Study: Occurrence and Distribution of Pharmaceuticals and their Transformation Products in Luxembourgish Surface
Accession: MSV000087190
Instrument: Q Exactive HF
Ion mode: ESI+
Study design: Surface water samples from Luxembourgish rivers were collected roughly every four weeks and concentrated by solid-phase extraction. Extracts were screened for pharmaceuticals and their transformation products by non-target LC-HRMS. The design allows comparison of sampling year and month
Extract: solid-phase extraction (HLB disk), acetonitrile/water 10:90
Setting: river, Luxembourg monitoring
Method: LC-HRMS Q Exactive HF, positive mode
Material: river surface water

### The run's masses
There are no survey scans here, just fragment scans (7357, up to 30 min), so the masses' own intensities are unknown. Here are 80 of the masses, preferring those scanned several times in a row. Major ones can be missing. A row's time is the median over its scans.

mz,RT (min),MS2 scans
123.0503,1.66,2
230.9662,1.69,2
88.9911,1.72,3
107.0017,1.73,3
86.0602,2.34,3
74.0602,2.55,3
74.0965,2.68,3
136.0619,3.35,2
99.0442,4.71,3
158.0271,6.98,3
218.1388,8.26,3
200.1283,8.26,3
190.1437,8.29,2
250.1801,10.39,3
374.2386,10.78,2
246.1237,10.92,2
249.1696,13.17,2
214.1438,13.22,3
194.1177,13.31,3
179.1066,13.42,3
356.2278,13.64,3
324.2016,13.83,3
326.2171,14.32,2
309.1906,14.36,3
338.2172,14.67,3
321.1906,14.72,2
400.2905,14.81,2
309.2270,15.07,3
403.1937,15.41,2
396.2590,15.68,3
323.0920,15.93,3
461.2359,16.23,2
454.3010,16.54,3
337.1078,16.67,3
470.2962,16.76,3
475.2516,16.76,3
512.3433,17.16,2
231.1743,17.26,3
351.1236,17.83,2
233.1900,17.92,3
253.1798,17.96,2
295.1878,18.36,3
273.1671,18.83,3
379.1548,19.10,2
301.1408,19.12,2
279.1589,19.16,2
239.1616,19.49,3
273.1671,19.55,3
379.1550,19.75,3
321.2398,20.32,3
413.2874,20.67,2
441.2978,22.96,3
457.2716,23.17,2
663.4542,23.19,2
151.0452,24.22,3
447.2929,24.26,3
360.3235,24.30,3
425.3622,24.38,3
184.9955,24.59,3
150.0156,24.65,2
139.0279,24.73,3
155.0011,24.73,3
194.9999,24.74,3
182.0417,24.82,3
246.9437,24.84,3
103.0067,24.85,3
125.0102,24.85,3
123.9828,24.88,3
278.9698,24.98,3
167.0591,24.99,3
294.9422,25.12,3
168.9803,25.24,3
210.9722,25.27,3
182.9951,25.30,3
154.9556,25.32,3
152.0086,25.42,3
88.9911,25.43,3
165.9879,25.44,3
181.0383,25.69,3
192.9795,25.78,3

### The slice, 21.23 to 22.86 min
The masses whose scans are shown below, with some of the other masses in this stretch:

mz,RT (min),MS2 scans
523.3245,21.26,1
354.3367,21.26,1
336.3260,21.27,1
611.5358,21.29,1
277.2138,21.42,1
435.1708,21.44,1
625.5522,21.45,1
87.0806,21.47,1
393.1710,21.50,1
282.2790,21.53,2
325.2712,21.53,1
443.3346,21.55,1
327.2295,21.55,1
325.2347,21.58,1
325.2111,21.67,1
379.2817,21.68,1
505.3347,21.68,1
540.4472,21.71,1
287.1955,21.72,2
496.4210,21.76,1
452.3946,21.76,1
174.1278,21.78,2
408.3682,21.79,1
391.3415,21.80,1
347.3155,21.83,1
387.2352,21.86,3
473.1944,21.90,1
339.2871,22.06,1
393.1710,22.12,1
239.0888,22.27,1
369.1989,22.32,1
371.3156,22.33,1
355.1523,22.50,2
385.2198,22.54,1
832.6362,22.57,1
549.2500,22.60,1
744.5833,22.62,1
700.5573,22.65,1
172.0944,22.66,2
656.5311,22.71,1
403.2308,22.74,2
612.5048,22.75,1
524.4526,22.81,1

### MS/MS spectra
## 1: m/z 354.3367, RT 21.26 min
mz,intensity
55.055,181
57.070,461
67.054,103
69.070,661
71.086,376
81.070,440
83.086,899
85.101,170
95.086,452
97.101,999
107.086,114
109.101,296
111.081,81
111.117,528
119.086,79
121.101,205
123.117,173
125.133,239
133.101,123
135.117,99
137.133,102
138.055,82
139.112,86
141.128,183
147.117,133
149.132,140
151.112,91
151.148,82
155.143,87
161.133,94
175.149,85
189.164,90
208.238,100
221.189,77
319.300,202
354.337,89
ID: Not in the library, but it fragments like FA 22:1 amide offset by +15.9949 = +O. Ion C22H44NO2+, neutral C22H43NO2. The link is tentative.
Peak formulas, by exact mass:
m/z 55.055 C4H7+
m/z 57.070 C4H9+
m/z 67.054 C5H7+
m/z 69.070 C5H9+
m/z 71.086 C5H11+
m/z 81.070 C6H9+
m/z 83.086 C6H11+
m/z 85.101 C6H13+
m/z 95.086 C7H11+
m/z 97.101 C7H13+
m/z 107.086 C8H11+
m/z 109.101 C8H13+
m/z 111.081 C7H11O+
m/z 111.117 C8H15+
m/z 121.101 C9H13+
m/z 123.117 C9H15+
m/z 125.133 C9H17+
m/z 135.117 C10H15+
m/z 137.133 C10H17+
m/z 139.112 C9H15O+
m/z 141.128 C9H17O+
m/z 149.132 C11H17+
m/z 151.112 C10H15O+
m/z 319.300 C22H39O+ (loss of H2O + NH3)
m/z 354.337 precursor

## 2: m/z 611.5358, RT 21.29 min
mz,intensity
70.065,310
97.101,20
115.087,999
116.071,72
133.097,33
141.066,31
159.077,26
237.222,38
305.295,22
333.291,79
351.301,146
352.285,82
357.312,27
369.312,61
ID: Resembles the [M+H]+ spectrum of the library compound (CCCCCCCCCCCCCCC(=O)OC(CCCCCCC)CCCCCCC(=O)NC(CCCN)C(=O)O, m/z 597.5201); the precursor differs by +CH2. Formula C36H70N2O5, [M+H]+. Likely change: one more CH2 (methylated form or homolog). The scaffold is a hypothesis.
Peak formulas, by exact mass:
m/z 70.065 C4H8N+
m/z 115.087 C5H11N2O+
m/z 116.071 C5H10NO2+
m/z 133.097 C5H13N2O2+
m/z 141.066 C6H9N2O2+
m/z 159.077 C6H11N2O3+
m/z 237.222 C16H29O+
m/z 333.291 C21H37N2O+
m/z 351.301 C21H39N2O2+
m/z 352.285 C21H38NO3+
m/z 357.312 C20H41N2O3+
m/z 369.312 C21H41N2O3+

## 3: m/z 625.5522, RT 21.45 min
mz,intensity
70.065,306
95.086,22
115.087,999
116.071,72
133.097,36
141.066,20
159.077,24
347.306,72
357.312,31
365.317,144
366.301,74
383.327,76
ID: C37H73N2O5+; most likely C37H72N2O5 as [M+H]+. No structure assigned.
Structure candidates for C37H72N2O5 [M+H]+, most likely first:
Ornithine-containing lipid, CC(C)CCCCCCCCCCCC(=O)OC(CCCCCCCCCCCC(C)C)CC(=O)NC(CCCN)C(=O)O 0.19
CCCCCCCCCCCCCCC(CC(=O)NC(CCCN)C(=O)O)OC(=O)CCCCCCCCCCCC(C)C (in silico) 0.05
not listed 0.76
Peak formulas, by exact mass:
m/z 70.065 C4H8N+
m/z 115.087 C5H11N2O+
m/z 116.071 C5H10NO2+
m/z 365.317 C22H41N2O2+
m/z 366.301 C22H40NO3+
m/z 383.327 C22H43N2O3+

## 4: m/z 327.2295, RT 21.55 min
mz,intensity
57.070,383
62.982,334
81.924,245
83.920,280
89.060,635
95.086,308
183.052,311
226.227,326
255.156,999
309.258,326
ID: Fragments with one fitting formula: 95.086 C7H11+, 89.060 C4H9O2+, 57.070 C4H9+. Commonly read as 89.060 (polyethylene glycol unit), though other structures fit. Formula: undetermined. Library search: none.

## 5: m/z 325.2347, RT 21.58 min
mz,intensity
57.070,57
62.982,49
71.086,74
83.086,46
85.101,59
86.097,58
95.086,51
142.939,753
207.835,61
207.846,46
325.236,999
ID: Fragments with one fitting formula: 95.086 C7H11+, 86.097 C5H12N+, 85.101 C6H13+, 83.086 C6H11+, 71.086 C5H11+, 57.070 C4H9+. Formula: undetermined. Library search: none.

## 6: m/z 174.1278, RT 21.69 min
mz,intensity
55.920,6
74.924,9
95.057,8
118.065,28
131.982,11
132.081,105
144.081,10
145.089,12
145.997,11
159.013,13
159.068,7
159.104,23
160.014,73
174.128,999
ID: Composition C12H16N+; not identified further. Possibly formed in the source.
Peak formulas, by exact mass:
m/z 118.065 C8H8N+ (loss of C4H8)
m/z 132.081 C9H10N+ (loss of C3H6)
m/z 144.081 C10H10N+ (loss of C2H6)
m/z 145.089 C10H11N+•
m/z 159.104 C11H13N+•
m/z 174.128 precursor

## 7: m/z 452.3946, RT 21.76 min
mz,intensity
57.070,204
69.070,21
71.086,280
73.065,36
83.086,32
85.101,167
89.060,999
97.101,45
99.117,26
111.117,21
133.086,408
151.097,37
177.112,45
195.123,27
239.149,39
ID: C24H54NO6+; most likely C24H50O6 as [M+NH4]+. No structure assigned. Likely class: Organooxygen compounds.
Structure candidates for C24H50O6 [M+NH4]+, most likely first:
CCCCCCCCCCCCCCOCCOCCOCCOCCOCCO 0.54
not listed 0.46
Peak formulas, by exact mass:
m/z 57.070 C4H9+
m/z 71.086 C5H11+
m/z 85.101 C6H13+
m/z 97.101 C7H13+

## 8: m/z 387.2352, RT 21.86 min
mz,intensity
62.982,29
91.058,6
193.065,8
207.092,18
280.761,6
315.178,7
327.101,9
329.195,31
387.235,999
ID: Best ion formula, uncertain: C18H36NaO7+.

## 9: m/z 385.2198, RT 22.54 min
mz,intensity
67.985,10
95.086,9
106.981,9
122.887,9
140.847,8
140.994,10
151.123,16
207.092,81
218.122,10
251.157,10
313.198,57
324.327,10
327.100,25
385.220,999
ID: Fragments with one fitting formula: 151.123 C9H15N2+, 95.086 C7H11+. Formula: undetermined. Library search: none.

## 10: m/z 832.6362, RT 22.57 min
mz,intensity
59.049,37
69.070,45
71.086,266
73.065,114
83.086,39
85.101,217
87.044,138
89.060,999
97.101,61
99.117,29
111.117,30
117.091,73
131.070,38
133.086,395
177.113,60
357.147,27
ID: Tentatively CCCCCCCCCCCCCCCCOCCOCCOCCOCCOCCOCCOCCOCCOCCOCCOCCOCCOCCO or a related isomer (C42H86O14, [M+NH4]+).
Structure candidates for C42H86O14 [M+NH4]+, most likely first:
CCCCCCCCCCCCCCCCOCCOCCOCCOCCOCCOCCOCCOCCOCCOCCOCCOCCOCCO 0.35
not listed 0.65
Peak formulas, by exact mass:
m/z 69.070 C5H9+
m/z 71.086 C5H11+
m/z 73.065 C4H9O+
m/z 85.101 C6H13+
m/z 87.044 C4H7O2+
m/z 89.060 C4H9O2+
m/z 97.101 C7H13+
m/z 117.091 C6H13O2+
m/z 133.086 C6H13O3+
m/z 177.113 C8H17O4+

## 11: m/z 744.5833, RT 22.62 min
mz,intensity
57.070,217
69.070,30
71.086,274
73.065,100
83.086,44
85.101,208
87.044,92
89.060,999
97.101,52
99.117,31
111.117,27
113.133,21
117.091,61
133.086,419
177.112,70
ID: Tentatively CCCCCCCCCCCCCCCCOCCOCCOCCOCCOCCOCCOCCOCCOCCOCCOCCO or a related isomer (C38H78O12, [M+NH4]+).
Structure candidates for C38H78O12 [M+NH4]+, most likely first:
CCCCCCCCCCCCCCCCOCCOCCOCCOCCOCCOCCOCCOCCOCCOCCOCCO 0.26
not listed 0.74
Peak formulas, by exact mass:
m/z 57.070 C4H9+
m/z 71.086 C5H11+
m/z 73.065 C4H9O+
m/z 83.086 C6H11+
m/z 85.101 C6H13+
m/z 87.044 C4H7O2+
m/z 89.060 C4H9O2+
m/z 97.101 C7H13+
m/z 117.091 C6H13O2+
m/z 133.086 C6H13O3+
m/z 177.112 C8H17O4+

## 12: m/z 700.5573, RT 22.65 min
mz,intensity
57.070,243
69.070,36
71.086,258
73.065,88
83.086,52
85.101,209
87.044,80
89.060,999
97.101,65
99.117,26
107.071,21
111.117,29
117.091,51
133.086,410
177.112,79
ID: Tentatively CCCCCCCCCCCCCCCCOCCOCCOCCOCCOCCOCCOCCOCCOCCOCCO or a related isomer (C36H74O11, [M+NH4]+).
Peak formulas, by exact mass:
m/z 57.070 C4H9+
m/z 71.086 C5H11+
m/z 73.065 C4H9O+
m/z 83.086 C6H11+
m/z 85.101 C6H13+
m/z 87.044 C4H7O2+
m/z 89.060 C4H9O2+
m/z 97.101 C7H13+
m/z 117.091 C6H13O2+
m/z 133.086 C6H13O3+
m/z 177.112 C8H17O4+

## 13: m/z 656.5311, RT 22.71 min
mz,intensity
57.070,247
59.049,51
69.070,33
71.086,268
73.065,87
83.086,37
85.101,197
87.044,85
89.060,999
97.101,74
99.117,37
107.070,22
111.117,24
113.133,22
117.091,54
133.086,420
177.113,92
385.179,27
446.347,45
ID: Likely CCCCCCCCCCCCCCCCOCCOCCOCCOCCOCCOCCOCCOCCOCCO or a close isomer (C34H70O10, [M+NH4]+). Likely class: Organooxygen compounds.
Peak formulas, by exact mass:
m/z 57.070 C4H9+
m/z 59.049 C3H7O+
m/z 71.086 C5H11+
m/z 73.065 C4H9O+
m/z 85.101 C6H13+
m/z 87.044 C4H7O2+
m/z 97.101 C7H13+
m/z 117.091 C6H13O2+

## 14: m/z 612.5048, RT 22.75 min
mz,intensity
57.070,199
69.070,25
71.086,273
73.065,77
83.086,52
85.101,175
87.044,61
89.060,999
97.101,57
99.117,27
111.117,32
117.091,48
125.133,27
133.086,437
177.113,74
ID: Tentatively CCCCCCCCCCCCOCCOCCOCCOCCOCCOCCOCCOCCOCCCC or a related isomer (C32H66O9, [M+NH4]+).
Structure candidates for C32H66O9 [M+NH4]+, most likely first:
CCCCCCCCCCCCOCCOCCOCCOCCOCCOCCOCCOCCOCCCC 0.38
CCCCCCCCCCCCCCCCOCCOCCOCCOCCOCCOCCOCCOCCO 0.04
not listed 0.58
Peak formulas, by exact mass:
m/z 57.070 C4H9+
m/z 71.086 C5H11+
m/z 73.065 C4H9O+
m/z 83.086 C6H11+
m/z 85.101 C6H13+
m/z 87.044 C4H7O2+
m/z 97.101 C7H13+
m/z 117.091 C6H13O2+

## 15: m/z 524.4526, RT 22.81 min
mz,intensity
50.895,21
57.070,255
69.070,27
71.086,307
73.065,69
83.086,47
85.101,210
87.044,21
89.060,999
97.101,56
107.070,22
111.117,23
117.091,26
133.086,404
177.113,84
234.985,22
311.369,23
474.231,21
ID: Tentatively CCCCCCCCCCCCCCCCOCCOCCOCCOCCOCCOCCO or a related isomer (C28H58O7, [M+NH4]+). Likely class: Organooxygen compounds.
Peak formulas, by exact mass:
m/z 57.070 C4H9+
m/z 71.086 C5H11+
m/z 73.065 C4H9O+
m/z 83.086 C6H11+
m/z 85.101 C6H13+
m/z 97.101 C7H13+

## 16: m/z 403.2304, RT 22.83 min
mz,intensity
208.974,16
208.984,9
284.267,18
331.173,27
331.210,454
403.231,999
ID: Formula candidates: C24H35O3S+ 0.10. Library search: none.

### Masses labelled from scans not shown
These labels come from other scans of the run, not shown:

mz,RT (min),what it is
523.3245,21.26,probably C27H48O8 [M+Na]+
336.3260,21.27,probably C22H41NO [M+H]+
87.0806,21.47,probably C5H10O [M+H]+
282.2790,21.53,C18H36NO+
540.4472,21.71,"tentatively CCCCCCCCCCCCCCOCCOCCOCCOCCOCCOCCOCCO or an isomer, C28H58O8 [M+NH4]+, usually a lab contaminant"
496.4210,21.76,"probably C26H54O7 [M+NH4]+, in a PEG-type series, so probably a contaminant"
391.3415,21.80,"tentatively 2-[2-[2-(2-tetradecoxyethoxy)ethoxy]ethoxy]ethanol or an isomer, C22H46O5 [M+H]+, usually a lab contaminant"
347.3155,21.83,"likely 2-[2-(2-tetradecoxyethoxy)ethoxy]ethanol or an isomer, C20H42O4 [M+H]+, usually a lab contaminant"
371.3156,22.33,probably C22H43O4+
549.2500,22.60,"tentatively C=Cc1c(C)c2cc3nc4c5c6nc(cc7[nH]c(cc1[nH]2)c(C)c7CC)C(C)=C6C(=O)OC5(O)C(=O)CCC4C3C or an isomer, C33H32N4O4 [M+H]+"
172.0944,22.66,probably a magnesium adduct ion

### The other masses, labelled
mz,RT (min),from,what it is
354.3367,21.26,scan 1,C22H44NO2+
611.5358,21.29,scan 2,probably C36H70N2O5 [M+H]+
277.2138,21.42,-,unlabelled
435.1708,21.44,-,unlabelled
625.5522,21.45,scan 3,probably C37H72N2O5 [M+H]+
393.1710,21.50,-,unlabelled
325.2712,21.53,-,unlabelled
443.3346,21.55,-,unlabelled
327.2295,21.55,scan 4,unlabelled
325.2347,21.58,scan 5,unlabelled
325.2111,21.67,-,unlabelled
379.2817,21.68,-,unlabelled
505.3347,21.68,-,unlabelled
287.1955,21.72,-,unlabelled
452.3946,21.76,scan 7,"probably C24H50O6 [M+NH4]+, in a PEG-type series, so probably a contaminant"
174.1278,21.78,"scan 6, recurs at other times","C12H16N+ (perhaps background, or a peak's tail)"
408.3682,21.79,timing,"probably [M+NH4]+ of the molecule that gives 391.3415 (C22H46O5), usually a lab contaminant"
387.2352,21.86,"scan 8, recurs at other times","tentatively C18H36NaO7+ (perhaps background, or a peak's tail)"
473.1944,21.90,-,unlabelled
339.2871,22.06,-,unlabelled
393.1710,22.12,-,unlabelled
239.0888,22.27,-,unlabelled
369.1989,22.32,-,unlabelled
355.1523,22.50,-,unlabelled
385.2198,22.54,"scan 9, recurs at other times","unlabelled (perhaps background, or a peak's tail)"
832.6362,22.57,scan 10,"tentatively CCCCCCCCCCCCCCCCOCCOCCOCCOCCOCCOCCOCCOCCOCCOCCOCCOCCOCCO or an isomer, C42H86O14 [M+NH4]+, usually a lab contaminant"
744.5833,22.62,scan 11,"tentatively CCCCCCCCCCCCCCCCOCCOCCOCCOCCOCCOCCOCCOCCOCCOCCOCCO or an isomer, C38H78O12 [M+NH4]+, usually a lab contaminant"
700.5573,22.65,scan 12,"tentatively CCCCCCCCCCCCCCCCOCCOCCOCCOCCOCCOCCOCCOCCOCCOCCO or an isomer, C36H74O11 [M+NH4]+, usually a lab contaminant"
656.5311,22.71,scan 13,"likely CCCCCCCCCCCCCCCCOCCOCCOCCOCCOCCOCCOCCOCCOCCO or an isomer, C34H70O10 [M+NH4]+, usually a lab contaminant"
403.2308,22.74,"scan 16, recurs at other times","unlabelled (perhaps background, or a peak's tail)"
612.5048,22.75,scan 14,"tentatively CCCCCCCCCCCCOCCOCCOCCOCCOCCOCCOCCOCCOCCCC or an isomer, C32H66O9 [M+NH4]+, usually a lab contaminant"
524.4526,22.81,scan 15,"tentatively CCCCCCCCCCCCCCCCOCCOCCOCCOCCOCCOCCO or an isomer, C28H58O7 [M+NH4]+, usually a lab contaminant"

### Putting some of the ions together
- At 21.80 min, 2 masses probably come from one molecule, tentatively 2-[2-[2-(2-tetradecoxyethoxy)ethoxy]ethoxy]ethanol or an isomer (C22H46O5), usually a lab contaminant: 391.3415 [M+H]+ and 408.3682 [M+NH4]+.